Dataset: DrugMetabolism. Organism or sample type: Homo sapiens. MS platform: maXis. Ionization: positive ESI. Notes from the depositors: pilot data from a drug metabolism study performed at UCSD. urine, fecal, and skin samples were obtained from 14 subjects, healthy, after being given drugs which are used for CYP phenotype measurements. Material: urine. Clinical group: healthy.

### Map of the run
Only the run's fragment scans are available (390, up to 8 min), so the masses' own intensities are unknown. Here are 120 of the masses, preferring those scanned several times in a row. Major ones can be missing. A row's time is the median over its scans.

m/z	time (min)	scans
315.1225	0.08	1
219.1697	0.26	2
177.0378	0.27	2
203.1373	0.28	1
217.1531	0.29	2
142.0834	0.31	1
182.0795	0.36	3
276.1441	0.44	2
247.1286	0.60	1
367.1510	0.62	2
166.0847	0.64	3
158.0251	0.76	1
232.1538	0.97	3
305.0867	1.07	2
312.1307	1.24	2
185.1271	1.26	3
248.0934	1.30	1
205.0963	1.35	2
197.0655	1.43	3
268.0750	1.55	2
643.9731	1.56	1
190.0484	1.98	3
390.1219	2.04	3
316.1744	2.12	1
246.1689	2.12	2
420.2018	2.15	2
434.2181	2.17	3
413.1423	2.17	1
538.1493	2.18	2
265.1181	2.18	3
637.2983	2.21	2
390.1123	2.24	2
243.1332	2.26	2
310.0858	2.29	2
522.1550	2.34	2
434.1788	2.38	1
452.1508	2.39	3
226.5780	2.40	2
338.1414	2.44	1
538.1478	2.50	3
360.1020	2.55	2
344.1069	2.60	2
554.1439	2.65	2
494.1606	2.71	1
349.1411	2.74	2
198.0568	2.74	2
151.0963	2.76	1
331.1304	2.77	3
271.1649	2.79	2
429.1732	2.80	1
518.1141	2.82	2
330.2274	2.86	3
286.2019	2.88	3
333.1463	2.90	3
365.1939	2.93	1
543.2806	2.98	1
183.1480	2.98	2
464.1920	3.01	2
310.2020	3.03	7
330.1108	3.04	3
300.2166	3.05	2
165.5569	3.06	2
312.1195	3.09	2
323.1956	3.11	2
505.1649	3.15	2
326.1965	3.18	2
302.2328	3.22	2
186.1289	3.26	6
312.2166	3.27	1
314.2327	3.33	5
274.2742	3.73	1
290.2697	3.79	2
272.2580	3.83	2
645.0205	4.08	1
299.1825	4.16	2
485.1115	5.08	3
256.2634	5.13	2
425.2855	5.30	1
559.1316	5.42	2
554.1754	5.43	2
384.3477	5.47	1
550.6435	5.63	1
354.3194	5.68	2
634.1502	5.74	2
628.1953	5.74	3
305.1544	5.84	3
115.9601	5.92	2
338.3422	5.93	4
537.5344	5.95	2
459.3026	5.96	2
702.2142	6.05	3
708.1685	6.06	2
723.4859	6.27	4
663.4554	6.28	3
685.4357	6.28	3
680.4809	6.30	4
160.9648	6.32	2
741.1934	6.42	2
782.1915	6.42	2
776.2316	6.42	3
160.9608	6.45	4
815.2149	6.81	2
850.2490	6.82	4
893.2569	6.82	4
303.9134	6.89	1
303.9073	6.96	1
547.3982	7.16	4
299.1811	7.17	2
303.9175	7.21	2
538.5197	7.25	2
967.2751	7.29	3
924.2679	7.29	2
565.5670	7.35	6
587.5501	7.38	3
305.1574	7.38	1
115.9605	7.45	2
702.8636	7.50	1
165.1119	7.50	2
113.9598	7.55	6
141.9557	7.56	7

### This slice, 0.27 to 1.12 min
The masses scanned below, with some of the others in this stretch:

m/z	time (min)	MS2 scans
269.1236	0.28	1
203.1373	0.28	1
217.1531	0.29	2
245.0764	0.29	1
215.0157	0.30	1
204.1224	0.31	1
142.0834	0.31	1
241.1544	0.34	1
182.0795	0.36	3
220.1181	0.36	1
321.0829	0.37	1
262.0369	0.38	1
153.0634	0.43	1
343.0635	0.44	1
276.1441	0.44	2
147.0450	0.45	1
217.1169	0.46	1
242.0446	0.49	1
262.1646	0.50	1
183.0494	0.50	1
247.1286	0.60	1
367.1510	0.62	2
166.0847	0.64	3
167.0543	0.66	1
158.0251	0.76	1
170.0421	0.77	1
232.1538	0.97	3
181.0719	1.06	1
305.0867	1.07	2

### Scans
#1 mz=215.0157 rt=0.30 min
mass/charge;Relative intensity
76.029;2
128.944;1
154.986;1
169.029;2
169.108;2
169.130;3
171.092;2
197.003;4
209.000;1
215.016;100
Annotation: Ion formula C6H8NaO7+; adduct and structure open. Another ion of the same compound would help confirm this.

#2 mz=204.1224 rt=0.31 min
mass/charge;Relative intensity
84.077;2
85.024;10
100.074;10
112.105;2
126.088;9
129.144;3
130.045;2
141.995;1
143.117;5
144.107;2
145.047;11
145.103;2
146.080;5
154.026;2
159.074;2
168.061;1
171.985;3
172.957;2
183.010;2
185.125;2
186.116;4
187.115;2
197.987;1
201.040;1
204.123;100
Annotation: Ion formula C9H18NO4+; adduct and structure open. This scan alone may not settle the call.

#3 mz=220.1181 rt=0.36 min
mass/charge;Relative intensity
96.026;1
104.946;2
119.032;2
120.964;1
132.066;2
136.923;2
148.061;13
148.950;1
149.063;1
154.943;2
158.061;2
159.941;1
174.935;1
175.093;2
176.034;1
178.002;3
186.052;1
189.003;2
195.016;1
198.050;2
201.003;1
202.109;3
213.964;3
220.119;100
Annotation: Ion formula C10H14N5O+; adduct and structure open. This scan alone may not settle the call.

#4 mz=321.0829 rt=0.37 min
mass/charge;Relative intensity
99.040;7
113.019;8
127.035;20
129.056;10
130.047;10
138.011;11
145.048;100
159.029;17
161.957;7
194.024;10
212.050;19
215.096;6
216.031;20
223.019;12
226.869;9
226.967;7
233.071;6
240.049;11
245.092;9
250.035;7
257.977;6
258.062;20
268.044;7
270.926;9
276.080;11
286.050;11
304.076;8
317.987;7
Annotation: Tentative composition C12H17O10+. This scan alone may not settle the call.
Assigned peaks:
145.048 C6H9O4+ (C6H8O6 lost)
159.029 C6H7O5+ (C6H10O5 lost)

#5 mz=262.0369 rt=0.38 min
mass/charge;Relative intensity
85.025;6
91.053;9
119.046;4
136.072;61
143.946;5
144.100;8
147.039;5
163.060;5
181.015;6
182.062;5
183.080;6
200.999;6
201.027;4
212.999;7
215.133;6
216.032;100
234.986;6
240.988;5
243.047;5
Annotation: Tentatively tyrosine O-sulfate, NC(Cc1ccc(OS(=O)(=O)O)cc1)C(=O)O (C9H11NO6S, [M+H]+). This scan alone may not settle the call.
Candidates for C9H11NO6S [M+H]+, with the chance of each:
tyrosine O-sulfate, NC(Cc1ccc(OS(=O)(=O)O)cc1)C(=O)O, p=0.68
none of these, p=0.32
Assigned peaks:
91.053 C7H7+ (C2H5NO6S lost)
163.060 C6H11O5+ (C3HNOS lost)
181.015 C5H9O5S+ (C4H3NO lost)
216.032 C8H10NO4S+ (CH2O2 lost)

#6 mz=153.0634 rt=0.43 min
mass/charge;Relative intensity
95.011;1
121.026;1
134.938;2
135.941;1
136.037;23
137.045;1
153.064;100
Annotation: Tentative composition C5H10N2NaO2+. This scan alone may not settle the call.
Assigned peaks:
95.011 C3H4NaO2+ (C2H6N2 lost)
136.037 C5H7NNaO2+ (NH3 lost)
153.064 C5H10N2NaO2+ (precursor)

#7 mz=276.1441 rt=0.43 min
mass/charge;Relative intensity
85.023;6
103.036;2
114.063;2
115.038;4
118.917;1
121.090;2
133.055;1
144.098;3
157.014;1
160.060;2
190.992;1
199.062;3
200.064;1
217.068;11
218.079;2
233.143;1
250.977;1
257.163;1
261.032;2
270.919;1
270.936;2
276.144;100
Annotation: Tentatively the lipid CAR 5:1;O2 (C12H21NO6, [M+H]+).

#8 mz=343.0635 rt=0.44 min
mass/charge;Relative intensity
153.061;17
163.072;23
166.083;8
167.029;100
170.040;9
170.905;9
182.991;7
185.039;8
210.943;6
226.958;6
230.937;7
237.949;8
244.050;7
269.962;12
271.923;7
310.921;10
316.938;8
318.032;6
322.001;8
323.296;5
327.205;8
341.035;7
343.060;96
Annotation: Tentative composition C12H16NaO10+. This scan alone may not settle the call.
Assigned peaks:
163.072 C8H12NaO2+ (C4H4O8 lost)
167.029 C6H8NaO4+ (C6H8O6 lost)
343.060 C12H16NaO10+ (precursor)

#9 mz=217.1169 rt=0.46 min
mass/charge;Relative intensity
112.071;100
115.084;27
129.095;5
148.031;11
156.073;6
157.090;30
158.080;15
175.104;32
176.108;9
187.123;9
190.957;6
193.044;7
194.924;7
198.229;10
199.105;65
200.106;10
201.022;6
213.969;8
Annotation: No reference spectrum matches. No confident formula. Mass differences fit H2O to 199.105, C2H2O to 175.104.

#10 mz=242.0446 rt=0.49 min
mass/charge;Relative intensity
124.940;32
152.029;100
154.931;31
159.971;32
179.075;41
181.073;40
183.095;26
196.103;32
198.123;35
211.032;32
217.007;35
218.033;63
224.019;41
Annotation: Tentative composition C8H13NNaO4S+. This scan alone may not settle the call.

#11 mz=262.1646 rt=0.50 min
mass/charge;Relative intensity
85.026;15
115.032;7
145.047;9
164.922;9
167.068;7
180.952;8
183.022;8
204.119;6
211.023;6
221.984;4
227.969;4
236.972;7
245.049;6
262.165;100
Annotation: Ion formula C12H24NO5+; adduct and structure open. This scan alone may not settle the call.

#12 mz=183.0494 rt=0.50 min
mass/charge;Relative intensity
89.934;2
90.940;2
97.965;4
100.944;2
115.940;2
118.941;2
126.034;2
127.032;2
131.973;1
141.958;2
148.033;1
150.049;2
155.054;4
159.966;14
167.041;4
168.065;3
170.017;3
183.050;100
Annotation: Tentative composition C6H7N4O3+. This scan alone may not settle the call.

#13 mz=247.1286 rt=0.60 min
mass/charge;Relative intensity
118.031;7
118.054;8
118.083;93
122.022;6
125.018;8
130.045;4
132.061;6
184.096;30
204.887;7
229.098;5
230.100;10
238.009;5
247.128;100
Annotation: Ion formula C10H19N2O5+; adduct and structure open.

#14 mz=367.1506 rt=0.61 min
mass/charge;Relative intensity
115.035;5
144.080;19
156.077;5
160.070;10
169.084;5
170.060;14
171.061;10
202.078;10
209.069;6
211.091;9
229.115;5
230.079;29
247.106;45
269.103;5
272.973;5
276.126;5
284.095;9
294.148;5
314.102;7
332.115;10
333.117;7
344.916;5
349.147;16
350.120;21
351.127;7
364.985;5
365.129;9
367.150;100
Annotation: [M+H]+ of C17H22N2O7; probably Tryptophan 2-C-mannoside, NC(Cc1c(C2OC(CO)C(O)C(O)C2O)[nH]c2ccccc12)C(=O)O or a near isomer. This scan alone may not settle the call.
Candidates for C17H22N2O7 [M+H]+, with the chance of each:
Tryptophan 2-C-mannoside, NC(Cc1c(C2OC(CO)C(O)C(O)C2O)[nH]c2ccccc12)C(=O)O, p=0.30
none of these, p=0.70
Assigned peaks:
144.080 C10H10N+
169.084 C9H13O3+ (C8H10N2O4 lost)
170.060 C11H8NO+ (C6H15NO6 lost)
171.061 C3H11N2O6+ (C14H12O lost)
211.091 C6H15N2O6+ (C11H8O lost)
229.115 C10H17N2O4+ (C7H6O3 lost)
230.079 C13H12NO3+ (C4H11NO4 lost)
247.106 C13H15N2O3+ (C4H8O4 lost)
314.102 C17H16NO5+ (2 H2O + NH3 lost)
350.120 C17H20NO7+ (NH3 lost)
367.150 C17H23N2O7+ (precursor)

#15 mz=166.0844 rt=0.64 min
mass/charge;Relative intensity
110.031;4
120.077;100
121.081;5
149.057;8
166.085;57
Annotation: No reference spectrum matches. Candidate ion formulas, none certain: C7H13NNaO2+ 0.12. Mass differences fit CH2O2 to 120.077.

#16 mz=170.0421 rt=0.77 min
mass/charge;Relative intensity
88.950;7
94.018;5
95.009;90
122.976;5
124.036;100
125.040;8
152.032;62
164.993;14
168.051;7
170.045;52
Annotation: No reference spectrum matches. Candidate ion formulas, none certain: C5H9NNaO4+ 0.43. Mass differences fit H2O to 152.032, CH2O2 to 124.036, C2H5NO2 to 95.009.

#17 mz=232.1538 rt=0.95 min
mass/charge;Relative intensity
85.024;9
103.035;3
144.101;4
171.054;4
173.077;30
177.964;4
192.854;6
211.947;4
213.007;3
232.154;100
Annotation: Ion formula C11H22NO4+; adduct and structure open.

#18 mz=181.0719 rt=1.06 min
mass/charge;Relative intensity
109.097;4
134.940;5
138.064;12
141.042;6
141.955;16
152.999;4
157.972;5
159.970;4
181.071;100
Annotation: Ion formula C7H9N4O2+; adduct and structure open. This scan alone may not settle the call.

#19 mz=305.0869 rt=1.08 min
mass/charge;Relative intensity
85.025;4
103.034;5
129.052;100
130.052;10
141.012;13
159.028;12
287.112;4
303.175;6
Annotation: Ion formula C12H17O9+; adduct and structure open. This scan alone may not settle the call. Some main peaks are unassigned, so the spectrum may be mixed.

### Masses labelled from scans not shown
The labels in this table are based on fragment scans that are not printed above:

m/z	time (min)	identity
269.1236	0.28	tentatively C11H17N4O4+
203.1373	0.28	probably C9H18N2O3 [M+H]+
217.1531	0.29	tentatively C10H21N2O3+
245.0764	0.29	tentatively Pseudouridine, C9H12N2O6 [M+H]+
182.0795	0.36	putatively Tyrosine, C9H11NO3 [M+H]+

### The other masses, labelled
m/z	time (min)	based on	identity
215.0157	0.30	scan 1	probably C6H8NaO7+
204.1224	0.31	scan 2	probably C9H18NO4+
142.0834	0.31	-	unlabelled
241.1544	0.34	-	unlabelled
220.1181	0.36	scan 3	probably C10H14N5O+
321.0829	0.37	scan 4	tentatively C12H17O10+
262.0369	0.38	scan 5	tentatively tyrosine O-sulfate, C9H11NO6S [M+H]+
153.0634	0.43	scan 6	tentatively C5H10N2NaO2+
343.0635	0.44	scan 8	tentatively C12H16NaO10+
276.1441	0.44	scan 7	tentatively CAR 5:1;O2, C12H21NO6 [M+H]+
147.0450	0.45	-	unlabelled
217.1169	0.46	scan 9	unlabelled
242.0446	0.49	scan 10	tentatively C8H13NNaO4S+
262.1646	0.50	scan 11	probably C12H24NO5+
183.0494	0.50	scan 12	tentatively C6H7N4O3+
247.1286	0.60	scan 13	probably C10H19N2O5+
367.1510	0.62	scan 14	likely Tryptophan 2-C-mannoside or an isomer, C17H22N2O7 [M+H]+
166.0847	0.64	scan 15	unlabelled
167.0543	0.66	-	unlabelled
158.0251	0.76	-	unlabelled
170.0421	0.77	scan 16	unlabelled
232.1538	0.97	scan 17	probably C11H22NO4+
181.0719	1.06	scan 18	probably C7H9N4O2+
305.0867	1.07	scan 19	probably C12H17O9+ (the spectrum may be mixed)